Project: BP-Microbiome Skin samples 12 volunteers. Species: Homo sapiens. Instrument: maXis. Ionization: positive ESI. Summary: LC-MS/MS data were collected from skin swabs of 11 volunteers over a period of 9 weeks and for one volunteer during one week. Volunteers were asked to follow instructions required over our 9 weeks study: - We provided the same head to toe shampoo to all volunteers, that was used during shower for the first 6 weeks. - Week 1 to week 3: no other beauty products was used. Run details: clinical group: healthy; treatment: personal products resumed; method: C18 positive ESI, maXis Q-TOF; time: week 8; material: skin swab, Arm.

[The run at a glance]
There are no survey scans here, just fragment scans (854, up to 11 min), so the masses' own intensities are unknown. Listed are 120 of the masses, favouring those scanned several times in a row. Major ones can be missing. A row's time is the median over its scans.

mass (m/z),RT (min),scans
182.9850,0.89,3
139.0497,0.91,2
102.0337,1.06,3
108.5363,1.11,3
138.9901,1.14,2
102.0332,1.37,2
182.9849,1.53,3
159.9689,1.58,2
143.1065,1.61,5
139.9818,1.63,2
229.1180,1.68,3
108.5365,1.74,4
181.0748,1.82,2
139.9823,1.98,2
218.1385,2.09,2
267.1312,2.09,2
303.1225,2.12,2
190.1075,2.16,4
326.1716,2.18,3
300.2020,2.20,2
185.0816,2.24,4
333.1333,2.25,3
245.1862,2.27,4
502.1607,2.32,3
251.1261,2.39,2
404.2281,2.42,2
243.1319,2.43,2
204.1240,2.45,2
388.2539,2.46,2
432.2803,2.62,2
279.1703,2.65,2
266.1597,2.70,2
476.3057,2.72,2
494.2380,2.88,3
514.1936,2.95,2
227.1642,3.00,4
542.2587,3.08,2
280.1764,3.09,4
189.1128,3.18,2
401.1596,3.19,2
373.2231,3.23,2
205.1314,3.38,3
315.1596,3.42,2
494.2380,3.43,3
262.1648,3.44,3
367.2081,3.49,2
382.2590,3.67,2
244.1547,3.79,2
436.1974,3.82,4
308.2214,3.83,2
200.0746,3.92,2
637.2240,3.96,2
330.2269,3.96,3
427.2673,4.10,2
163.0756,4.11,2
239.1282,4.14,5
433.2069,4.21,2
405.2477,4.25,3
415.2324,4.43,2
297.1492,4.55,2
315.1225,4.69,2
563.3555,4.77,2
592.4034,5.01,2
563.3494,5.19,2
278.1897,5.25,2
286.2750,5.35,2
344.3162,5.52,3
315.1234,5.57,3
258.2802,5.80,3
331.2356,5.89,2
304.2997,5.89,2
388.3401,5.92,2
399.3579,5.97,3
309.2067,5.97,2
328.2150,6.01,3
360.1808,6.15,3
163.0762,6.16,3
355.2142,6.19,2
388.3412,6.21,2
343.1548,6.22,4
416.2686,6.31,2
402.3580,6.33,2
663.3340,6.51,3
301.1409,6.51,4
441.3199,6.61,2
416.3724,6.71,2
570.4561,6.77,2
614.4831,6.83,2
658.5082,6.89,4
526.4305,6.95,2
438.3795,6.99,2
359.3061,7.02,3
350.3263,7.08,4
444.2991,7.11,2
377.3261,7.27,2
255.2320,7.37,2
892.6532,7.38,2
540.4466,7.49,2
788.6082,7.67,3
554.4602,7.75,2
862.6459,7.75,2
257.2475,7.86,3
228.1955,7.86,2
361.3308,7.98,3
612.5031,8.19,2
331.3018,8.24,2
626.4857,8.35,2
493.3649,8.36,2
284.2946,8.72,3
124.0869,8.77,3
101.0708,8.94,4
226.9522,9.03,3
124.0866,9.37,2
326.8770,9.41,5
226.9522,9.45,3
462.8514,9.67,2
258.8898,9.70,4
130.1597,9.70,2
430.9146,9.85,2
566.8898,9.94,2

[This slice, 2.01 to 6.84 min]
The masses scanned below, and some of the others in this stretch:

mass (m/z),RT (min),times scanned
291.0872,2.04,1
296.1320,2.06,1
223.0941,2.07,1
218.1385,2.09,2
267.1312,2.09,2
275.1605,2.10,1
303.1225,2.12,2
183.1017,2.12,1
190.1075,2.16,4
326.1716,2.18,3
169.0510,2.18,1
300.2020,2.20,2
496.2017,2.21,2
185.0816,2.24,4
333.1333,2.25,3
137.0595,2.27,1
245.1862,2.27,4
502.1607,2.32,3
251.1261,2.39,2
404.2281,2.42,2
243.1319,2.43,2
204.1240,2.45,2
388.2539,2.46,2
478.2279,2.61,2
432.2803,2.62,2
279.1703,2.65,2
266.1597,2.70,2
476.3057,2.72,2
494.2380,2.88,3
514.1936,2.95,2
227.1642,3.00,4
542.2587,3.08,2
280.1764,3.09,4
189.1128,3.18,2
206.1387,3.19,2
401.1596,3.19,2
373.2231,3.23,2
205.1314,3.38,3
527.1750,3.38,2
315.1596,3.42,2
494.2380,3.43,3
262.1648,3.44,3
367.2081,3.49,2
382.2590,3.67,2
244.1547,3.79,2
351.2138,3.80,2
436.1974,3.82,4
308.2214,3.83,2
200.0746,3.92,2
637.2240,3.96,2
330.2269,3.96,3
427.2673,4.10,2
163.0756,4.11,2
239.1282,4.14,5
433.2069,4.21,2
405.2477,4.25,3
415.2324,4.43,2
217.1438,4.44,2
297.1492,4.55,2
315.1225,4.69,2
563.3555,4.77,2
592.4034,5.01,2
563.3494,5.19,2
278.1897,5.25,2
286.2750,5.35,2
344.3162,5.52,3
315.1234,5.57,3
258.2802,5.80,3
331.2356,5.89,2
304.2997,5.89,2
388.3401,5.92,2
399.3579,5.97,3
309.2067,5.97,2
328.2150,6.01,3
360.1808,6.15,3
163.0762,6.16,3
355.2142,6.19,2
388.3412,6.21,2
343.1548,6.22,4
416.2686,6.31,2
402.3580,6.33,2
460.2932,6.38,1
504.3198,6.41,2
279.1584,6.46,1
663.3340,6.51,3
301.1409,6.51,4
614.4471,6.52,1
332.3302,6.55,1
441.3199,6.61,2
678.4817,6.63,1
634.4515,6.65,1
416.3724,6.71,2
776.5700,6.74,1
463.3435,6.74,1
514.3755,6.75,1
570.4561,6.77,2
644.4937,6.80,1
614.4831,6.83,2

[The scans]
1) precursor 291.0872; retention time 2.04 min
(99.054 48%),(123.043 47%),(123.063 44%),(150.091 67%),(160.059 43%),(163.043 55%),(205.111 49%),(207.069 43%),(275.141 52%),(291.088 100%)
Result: Ion formula C15H15O6+; adduct and structure open. A better scan would help confirm this. Some main peaks are unassigned, so the spectrum may be mixed.

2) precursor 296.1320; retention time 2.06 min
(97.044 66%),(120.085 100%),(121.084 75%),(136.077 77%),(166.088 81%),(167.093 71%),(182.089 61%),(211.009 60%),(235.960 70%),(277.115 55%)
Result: Tentative composition C14H19N2O5+. What was isolated is the M+1 isotope of that ion.

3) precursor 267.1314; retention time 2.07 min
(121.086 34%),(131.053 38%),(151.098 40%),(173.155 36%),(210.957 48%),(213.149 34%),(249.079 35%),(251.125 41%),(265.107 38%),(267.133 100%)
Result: Tentative composition C11H20N2NaO4+. The call may need more than this one scan.

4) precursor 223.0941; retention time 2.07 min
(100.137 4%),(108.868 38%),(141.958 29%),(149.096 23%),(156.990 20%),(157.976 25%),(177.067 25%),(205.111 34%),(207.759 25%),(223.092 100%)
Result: Tentative composition C10H16NaO4+. This ion alone may not settle the call.

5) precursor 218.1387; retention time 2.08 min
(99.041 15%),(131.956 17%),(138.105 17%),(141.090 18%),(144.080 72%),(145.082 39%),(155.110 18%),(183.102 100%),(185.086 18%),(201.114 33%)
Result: Ion formula C10H20NO4+; adduct and structure open. A better scan would help confirm this.

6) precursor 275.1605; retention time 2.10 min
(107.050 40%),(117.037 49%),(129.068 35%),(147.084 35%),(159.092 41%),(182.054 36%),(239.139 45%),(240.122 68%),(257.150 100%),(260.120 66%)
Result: Tentative composition C12H23N2O5+. A better scan would help confirm this.

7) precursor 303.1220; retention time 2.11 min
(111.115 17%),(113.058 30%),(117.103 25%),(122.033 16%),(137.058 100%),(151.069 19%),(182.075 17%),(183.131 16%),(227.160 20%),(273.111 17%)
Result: Tentative composition C17H19O5+. A better scan would help confirm this. Some main peaks are unassigned, so the spectrum may be mixed.

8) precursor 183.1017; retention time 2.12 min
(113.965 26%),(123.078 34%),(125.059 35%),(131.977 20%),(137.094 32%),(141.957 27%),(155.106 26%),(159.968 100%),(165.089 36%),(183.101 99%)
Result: Ion formula C10H15O3+; adduct and structure open. Some main peaks are unassigned, so the spectrum may be mixed.

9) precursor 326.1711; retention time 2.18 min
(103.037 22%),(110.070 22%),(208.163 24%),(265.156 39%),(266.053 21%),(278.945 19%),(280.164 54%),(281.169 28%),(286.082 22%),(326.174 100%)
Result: Tentative composition C15H24N3O5+. A better scan would help confirm this.

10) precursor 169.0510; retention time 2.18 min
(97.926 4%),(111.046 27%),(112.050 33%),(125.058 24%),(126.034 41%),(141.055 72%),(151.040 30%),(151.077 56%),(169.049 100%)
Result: Tentative composition C8H9O4+. A better scan would help confirm this.

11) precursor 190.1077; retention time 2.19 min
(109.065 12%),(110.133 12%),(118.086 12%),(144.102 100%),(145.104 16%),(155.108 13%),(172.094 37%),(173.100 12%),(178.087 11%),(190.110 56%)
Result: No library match. No confident formula. Neutral losses: CH2O2 to 144.102. Small ions: 118.086 C5H12NO2+.

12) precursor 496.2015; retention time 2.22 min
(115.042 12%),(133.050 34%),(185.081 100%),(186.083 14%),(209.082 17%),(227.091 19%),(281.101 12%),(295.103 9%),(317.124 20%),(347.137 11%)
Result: [M+NH4]+ of C20H30O13; probably Kelampayoside A, COc1cc(OC2OC(COC3OCC(O)(CO)C3O)C(O)C(O)C2O)cc(OC)c1OC or a near isomer.
Peak assignments: 133.050 = C5H9O4+ | 185.081 = C9H13O4+ | 209.082 = C11H13O4+ | 227.091 = C11H15O5+ | 295.103 = C11H19O9+ | 317.124 = C14H21O8+
Possible structures for C20H30O13 [M+NH4]+ (probability): Kelampayoside A, COc1cc(OC2OC(COC3OCC(O)(CO)C3O)C(O)C(O)C2O)cc(OC)c1OC (32%) | none of these (68%)

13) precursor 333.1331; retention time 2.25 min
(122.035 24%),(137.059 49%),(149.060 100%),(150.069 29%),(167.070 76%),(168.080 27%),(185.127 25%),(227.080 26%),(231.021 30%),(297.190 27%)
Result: Tentative composition C18H21O6+. Some main peaks are unassigned, so the spectrum may be mixed.

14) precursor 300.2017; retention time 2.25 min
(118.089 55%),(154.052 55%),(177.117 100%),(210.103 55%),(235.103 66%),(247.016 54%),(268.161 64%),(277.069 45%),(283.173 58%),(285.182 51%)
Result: Ion formula C12H30NO7+; adduct and structure open. A better scan would help confirm this. Some main peaks are unassigned, so the spectrum may be mixed.

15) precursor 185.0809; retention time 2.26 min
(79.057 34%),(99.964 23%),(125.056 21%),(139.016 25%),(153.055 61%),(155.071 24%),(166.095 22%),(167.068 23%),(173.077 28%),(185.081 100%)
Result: Tentative composition C9H13O4+. Some main peaks are unassigned, so the spectrum may be mixed.

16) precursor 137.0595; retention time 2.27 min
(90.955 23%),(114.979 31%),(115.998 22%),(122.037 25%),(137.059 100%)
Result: Tentative composition C8H9O2+. A better scan would help confirm this.

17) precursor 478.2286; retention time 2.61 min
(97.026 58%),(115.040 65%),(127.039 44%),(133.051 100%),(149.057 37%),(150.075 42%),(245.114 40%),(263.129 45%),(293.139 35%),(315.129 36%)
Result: Ion formula C21H36NO11+; adduct and structure open.
Peak assignments: 115.040 = C5H7O3+ | 127.039 = C6H7O3+ | 133.051 = C5H9O4+ | 150.075 = C5H12NO4+ | 315.129 = C11H23O10+

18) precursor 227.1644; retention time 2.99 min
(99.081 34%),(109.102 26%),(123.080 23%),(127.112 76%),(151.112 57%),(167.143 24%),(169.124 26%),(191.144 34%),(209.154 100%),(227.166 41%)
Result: Ion formula C13H23O3+; adduct and structure open.
Peak assignments: 99.081 = C6H11O+ | 109.102 = C8H13+ | 123.080 = C8H11O+ | 127.112 = C8H15O+ | 151.112 = C10H15O+ loss of C3H8O2 | 167.143 = C11H19O+ loss of C2H4O2 | 191.144 = C13H19O+ loss of 2 H2O | 209.154 = C13H21O2+ loss of H2O | 227.166 = C13H23O3+ (precursor)

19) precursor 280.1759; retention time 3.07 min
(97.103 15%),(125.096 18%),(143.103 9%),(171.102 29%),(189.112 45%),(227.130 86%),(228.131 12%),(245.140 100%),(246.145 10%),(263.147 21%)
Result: Likely formula C12H22O6 ([M+NH4]+, ion C12H26NO6+).
Peak assignments: 125.096 = C8H13O+ | 171.102 = C9H15O3+ | 189.112 = C9H17O4+ loss of C3H9NO2 | 227.130 = C12H19O4+ loss of 2 H2O + NH3 | 245.140 = C12H21O5+ loss of H2O + NH3 | 263.147 = C12H23O6+ loss of NH3

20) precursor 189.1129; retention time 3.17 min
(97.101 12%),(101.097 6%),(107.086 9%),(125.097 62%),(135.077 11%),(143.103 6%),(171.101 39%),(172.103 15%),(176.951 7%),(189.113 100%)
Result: Ion formula C9H17O4+; adduct and structure open.
Peak assignments: 97.101 = C7H13+ loss of C2H4O4 | 101.097 = C6H13O+ loss of C3H4O3 | 107.086 = C8H11+ | 125.097 = C8H13O+ loss of CH2O2 + H2O | 171.101 = C9H15O3+ loss of H2O | 189.113 = C9H17O4+ (precursor)

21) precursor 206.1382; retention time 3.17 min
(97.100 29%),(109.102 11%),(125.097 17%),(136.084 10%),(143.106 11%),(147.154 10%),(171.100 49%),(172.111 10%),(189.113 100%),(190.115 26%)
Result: Likely Azelaic acid, O=C(O)CCCCCCCC(=O)O (C9H16O4, [M+NH4]+). Class: Fatty Acyls.
Peak assignments: 97.100 = C7H13+ | 109.102 = C8H13+ | 125.097 = C8H13O+ | 143.106 = C8H15O2+ (piece *CCCCCCCC(=O)O) | 171.100 = C9H15O3+ loss of H2O + NH3 | 189.113 = C9H17O4+ loss of NH3
Possible structures for C9H16O4 [M+NH4]+ (probability): Azelaic acid, O=C(O)CCCCCCCC(=O)O (82%) | none of these (18%)

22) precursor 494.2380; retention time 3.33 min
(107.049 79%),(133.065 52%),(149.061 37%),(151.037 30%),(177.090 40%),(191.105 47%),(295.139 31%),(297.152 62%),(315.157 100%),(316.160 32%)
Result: Ion formula C25H36NO9+; adduct and structure open.
Peak assignments: 107.049 = C7H7O+ | 133.065 = C9H9O+ | 151.037 = C8H7O3+ | 177.090 = C11H13O2+ | 295.139 = C12H23O8+ | 297.152 = C12H25O8+ | 315.157 = C19H23O4+

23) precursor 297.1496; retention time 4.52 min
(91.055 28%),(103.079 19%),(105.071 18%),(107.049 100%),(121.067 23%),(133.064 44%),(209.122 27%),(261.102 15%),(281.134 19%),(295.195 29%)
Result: Ion formula C19H21O3+; adduct and structure open.
Peak assignments: 91.055 = C7H7+ | 105.071 = C8H9+ | 107.049 = C7H7O+ | 133.064 = C9H9O+
Possible structures for C19H22O4 [M+H-H2O]+ (probability): Platyphyllonol, O=C(CCc1ccc(O)cc1)CC(O)CCc1ccc(O)cc1 (10%) | none of these (90%)

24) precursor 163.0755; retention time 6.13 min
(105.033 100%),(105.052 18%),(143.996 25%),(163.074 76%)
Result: Ion formula C10H11O2+; adduct and structure open. May be an in-source fragment.
Peak assignments: 105.033 = C7H5O+ loss of C3H6O | 163.074 = C10H11O2+ (precursor)

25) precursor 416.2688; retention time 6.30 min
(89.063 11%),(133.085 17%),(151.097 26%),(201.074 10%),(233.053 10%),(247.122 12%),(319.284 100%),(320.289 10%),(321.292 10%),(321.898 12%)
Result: Tentatively 2-[2-(2-dodecoxyethoxy)ethoxy]ethyl hydrogen sulfate, CCCCCCCCCCCCOCCOCCOCCOS(=O)(=O)O or a related isomer (C18H38O7S, [M+NH4]+). A better scan would help confirm this.
Peak assignments: 133.085 = C6H13O3+ | 151.097 = C6H15O4+ | 319.284 = C18H39O4+ loss of H3NO3S

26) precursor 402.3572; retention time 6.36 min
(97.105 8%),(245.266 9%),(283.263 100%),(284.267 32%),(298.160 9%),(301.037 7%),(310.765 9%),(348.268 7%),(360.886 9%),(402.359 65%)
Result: Tentatively 2-hexadecanoyloxyethyl-bis(2-hydroxyethyl)-methylazanium, CCCCCCCCCCCCCCCC(=O)OCC[N+](C)(CCO)CCO or a related isomer (C23H48NO4, [M]+). A better scan would help confirm this.
Peak assignments: 283.263 = C18H35O2+ | 402.359 = C23H48NO4+ (precursor)

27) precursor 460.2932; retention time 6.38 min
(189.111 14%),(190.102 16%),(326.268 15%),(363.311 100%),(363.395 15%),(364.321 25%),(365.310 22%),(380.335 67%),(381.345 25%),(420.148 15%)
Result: Ion formula C20H46NO8S+; adduct and structure open. A better scan would help confirm this.

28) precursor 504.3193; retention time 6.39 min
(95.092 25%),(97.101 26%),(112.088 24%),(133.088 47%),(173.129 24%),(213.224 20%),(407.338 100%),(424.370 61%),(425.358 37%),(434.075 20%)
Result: Tentative composition C22H50NO9S+. A better scan would help confirm this. Some main peaks are unassigned, so the spectrum may be mixed.

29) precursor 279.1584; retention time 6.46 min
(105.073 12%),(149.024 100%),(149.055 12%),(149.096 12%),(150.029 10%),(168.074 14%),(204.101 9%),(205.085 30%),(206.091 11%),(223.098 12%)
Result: Tentatively Dibutyl phthalate, CCCCOC(=O)c1ccccc1C(=O)OCCCC or a related isomer (C16H22O4, [M+H]+). Class: Benzene and substituted derivatives.
Peak assignments: 149.024 = C8H5O3+ | 149.096 = C10H13O+ | 205.085 = C12H13O3+ loss of C4H10O | 223.098 = C12H15O4+ loss of C4H8
Possible structures for C16H22O4 [M+H]+ (probability): Dibutyl phthalate, CCCCOC(=O)c1ccccc1C(=O)OCCCC (22%) | Diisobutyl phthalate, CC(C)COC(=O)c1ccccc1C(=O)OCC(C)C (4%) | Dibutyl terephthalate, CCCCOC(=O)c1ccc(C(=O)OCCCC)cc1 (3%) | none of these (71%)

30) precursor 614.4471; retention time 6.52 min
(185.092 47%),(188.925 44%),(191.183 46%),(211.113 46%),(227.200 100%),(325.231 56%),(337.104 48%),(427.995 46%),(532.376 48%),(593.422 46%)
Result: Tentative composition C30H64NO11+. A better scan would help confirm this.

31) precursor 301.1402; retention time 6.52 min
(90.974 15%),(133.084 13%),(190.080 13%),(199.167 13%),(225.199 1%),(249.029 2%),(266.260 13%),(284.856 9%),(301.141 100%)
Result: Appears at about the same time as scan 29, and together they fit one molecule, C16H22O4, as [M+H]+ there and [M+Na]+ here. That would make the ion C16H22NaO4+.

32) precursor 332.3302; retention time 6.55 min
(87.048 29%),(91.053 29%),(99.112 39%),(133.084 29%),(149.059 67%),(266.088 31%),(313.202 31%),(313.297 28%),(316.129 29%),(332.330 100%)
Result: Tentative composition C23H42N+. A better scan would help confirm this. Some main peaks are unassigned, so the spectrum may be mixed.

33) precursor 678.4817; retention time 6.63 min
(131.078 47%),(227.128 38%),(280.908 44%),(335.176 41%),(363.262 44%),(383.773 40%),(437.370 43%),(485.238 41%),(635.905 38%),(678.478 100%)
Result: Tentative composition C35H68NO11+. A better scan would help confirm this. Some main peaks are unassigned, so the spectrum may be mixed.

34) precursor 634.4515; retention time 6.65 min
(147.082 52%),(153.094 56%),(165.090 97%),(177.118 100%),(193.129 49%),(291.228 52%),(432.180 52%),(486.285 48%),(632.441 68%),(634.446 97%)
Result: Tentative composition C33H64NO10+.

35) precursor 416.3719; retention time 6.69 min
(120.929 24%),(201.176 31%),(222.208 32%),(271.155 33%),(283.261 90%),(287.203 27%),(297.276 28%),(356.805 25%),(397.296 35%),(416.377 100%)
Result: Tentative composition C24H50NO4+. A better scan would help confirm this. Some main peaks are unassigned, so the spectrum may be mixed.

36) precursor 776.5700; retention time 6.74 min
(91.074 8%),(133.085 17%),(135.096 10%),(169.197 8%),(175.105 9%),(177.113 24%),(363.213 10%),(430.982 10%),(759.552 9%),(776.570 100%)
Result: Tentative composition C38H82NO14+. A better scan would help confirm this.

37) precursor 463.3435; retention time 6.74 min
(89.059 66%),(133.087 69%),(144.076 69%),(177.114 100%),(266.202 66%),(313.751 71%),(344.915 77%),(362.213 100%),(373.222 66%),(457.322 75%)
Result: Tentative composition C28H47O5+. A better scan would help confirm this. Some main peaks are unassigned, so the spectrum may be mixed.

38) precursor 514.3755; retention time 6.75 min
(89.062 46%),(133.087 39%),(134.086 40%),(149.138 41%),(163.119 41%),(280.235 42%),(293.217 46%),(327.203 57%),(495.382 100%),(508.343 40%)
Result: Tentative composition C28H52NO7+. Some main peaks are unassigned, so the spectrum may be mixed.

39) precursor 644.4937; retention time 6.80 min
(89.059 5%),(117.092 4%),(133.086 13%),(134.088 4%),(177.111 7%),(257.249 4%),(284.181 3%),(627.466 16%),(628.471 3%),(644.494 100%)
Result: Tentatively CCCCCCCCCCCCOCCOCCOCCOCCOCCOCCOCCOCCOCCOCCO or a related isomer (C32H66O11, [M+NH4]+).
Peak assignments: 89.059 = C4H9O2+ | 117.092 = C6H13O2+ | 133.086 = C6H13O3+ | 177.111 = C8H17O4+ | 257.249 = C16H33O2+ | 627.466 = C32H67O11+ loss of NH3 | 644.494 = C32H70NO11+ (precursor)

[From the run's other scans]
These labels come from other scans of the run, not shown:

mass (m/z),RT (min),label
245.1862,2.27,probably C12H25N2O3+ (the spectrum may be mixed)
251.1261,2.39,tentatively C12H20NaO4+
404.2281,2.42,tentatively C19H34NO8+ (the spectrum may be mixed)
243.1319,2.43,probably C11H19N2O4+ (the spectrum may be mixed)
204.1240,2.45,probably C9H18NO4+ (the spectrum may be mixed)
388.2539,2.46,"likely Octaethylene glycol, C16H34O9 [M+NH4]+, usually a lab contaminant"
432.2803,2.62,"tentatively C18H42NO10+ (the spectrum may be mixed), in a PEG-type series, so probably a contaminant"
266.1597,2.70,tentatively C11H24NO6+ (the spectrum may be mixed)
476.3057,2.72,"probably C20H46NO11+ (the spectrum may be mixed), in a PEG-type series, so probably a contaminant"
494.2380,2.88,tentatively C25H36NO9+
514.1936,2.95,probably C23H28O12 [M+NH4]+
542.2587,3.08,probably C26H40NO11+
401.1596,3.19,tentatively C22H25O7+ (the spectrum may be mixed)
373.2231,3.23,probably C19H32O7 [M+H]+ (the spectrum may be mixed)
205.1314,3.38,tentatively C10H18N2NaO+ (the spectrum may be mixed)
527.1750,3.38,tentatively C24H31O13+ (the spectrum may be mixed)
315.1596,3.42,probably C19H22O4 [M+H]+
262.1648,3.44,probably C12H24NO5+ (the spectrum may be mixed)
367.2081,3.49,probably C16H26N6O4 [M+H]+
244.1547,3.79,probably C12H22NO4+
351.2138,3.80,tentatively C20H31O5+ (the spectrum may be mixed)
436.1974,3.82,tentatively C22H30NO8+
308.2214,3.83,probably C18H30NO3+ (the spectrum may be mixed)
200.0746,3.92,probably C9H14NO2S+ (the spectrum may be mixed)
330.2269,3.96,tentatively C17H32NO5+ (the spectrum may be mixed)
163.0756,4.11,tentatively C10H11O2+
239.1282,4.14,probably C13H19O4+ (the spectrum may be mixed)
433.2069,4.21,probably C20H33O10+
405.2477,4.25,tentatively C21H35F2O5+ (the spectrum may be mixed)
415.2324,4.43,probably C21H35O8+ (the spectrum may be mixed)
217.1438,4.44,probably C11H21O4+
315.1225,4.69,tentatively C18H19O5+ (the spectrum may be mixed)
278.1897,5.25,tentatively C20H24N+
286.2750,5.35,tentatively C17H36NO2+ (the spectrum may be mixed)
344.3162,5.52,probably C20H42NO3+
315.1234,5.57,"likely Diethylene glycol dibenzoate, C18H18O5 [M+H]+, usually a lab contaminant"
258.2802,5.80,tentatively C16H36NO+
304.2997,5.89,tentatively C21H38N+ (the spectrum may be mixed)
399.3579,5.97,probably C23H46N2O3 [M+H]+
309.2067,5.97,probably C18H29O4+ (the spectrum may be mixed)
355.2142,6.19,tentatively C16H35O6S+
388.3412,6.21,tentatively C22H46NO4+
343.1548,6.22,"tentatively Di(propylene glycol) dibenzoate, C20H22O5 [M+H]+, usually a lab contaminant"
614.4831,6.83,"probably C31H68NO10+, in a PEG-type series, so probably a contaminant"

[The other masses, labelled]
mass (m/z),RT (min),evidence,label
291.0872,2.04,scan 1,probably C15H15O6+ (the spectrum may be mixed)
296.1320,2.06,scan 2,perhaps an isotope peak of C14H19N2O5+
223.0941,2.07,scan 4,tentatively C10H16NaO4+
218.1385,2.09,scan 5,probably C10H20NO4+
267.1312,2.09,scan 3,tentatively C11H20N2NaO4+
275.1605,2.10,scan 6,tentatively C12H23N2O5+
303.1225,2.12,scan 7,tentatively C17H19O5+ (the spectrum may be mixed)
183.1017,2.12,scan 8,probably C10H15O3+ (the spectrum may be mixed)
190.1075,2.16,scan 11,unknown
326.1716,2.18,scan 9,tentatively C15H24N3O5+
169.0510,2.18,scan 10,tentatively C8H9O4+
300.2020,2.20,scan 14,probably C12H30NO7+ (the spectrum may be mixed)
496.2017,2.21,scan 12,"likely Kelampayoside A or an isomer, C20H30O13 [M+NH4]+"
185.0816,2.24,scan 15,tentatively C9H13O4+ (the spectrum may be mixed)
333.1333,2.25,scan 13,tentatively C18H21O6+ (the spectrum may be mixed)
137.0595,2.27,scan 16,tentatively C8H9O2+
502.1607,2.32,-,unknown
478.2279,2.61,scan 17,C21H36NO11+
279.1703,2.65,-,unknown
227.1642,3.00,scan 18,C13H23O3+
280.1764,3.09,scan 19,probably C12H22O6 [M+NH4]+
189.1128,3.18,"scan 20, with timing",probably [M+H]+ of the molecule that gives 206.1387 (likely Azelaic acid)
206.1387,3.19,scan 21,"likely Azelaic acid, C9H16O4 [M+NH4]+"
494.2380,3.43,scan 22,C25H36NO9+
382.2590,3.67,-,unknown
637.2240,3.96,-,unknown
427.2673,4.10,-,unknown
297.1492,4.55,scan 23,C19H21O3+
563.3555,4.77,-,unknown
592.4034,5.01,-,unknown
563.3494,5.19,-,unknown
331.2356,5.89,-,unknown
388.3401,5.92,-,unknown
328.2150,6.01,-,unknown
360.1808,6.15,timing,"probably [M+NH4]+ of the molecule that gives 343.1548 (tentatively Di(propylene glycol) dibenzoate), usually a lab contaminant"
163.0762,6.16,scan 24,C10H11O2+
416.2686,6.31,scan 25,"tentatively 2-[2-(2-dodecoxyethoxy)ethoxy]ethyl hydrogen sulfate or an isomer, C18H38O7S [M+NH4]+, usually a lab contaminant"
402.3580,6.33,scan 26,"tentatively 2-hexadecanoyloxyethyl-bis(2-hydroxyethyl)-methylazanium or an isomer, C23H48NO4 [M]+, usually a lab contaminant"
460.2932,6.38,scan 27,probably C20H46NO8S+
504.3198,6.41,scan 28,tentatively C22H50NO9S+ (the spectrum may be mixed)
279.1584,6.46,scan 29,"tentatively Dibutyl phthalate or an isomer, C16H22O4 [M+H]+, usually a lab contaminant"
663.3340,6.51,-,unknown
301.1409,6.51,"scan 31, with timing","probably [M+Na]+ of the molecule that gives 279.1584 (tentatively Dibutyl phthalate or an isomer), usually a lab contaminant"
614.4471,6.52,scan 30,tentatively C30H64NO11+
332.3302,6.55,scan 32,tentatively C23H42N+ (the spectrum may be mixed)
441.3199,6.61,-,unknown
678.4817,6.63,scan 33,tentatively C35H68NO11+ (the spectrum may be mixed)
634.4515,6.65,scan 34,tentatively C33H64NO10+
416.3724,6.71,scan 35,tentatively C24H50NO4+ (the spectrum may be mixed)
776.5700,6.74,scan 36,tentatively C38H82NO14+
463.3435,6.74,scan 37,tentatively C28H47O5+ (the spectrum may be mixed)
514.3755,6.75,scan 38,tentatively C28H52NO7+ (the spectrum may be mixed)
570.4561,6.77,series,"probably a PEG-type polymer or detergent, one of a series 44.026 Da apart in neutral mass"
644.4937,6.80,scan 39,"tentatively CCCCCCCCCCCCOCCOCCOCCOCCOCCOCCOCCOCCOCCOCCO or an isomer, C32H66O11 [M+NH4]+, usually a lab contaminant"

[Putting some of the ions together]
- At 3.19 min, 2 masses probably come from one molecule, likely Azelaic acid (C9H16O4): 206.1387 [M+NH4]+ and 189.1128 [M+H]+.
- At 6.22 min, 2 masses probably come from one molecule, tentatively Di(propylene glycol) dibenzoate (C20H22O5), usually a lab contaminant: 343.1548 [M+H]+ and 360.1808 [M+NH4]+.
- At 6.46 min, 2 masses probably come from one molecule, tentatively Dibutyl phthalate or an isomer (C16H22O4), usually a lab contaminant: 279.1584 [M+H]+ and 301.1409 [M+Na]+.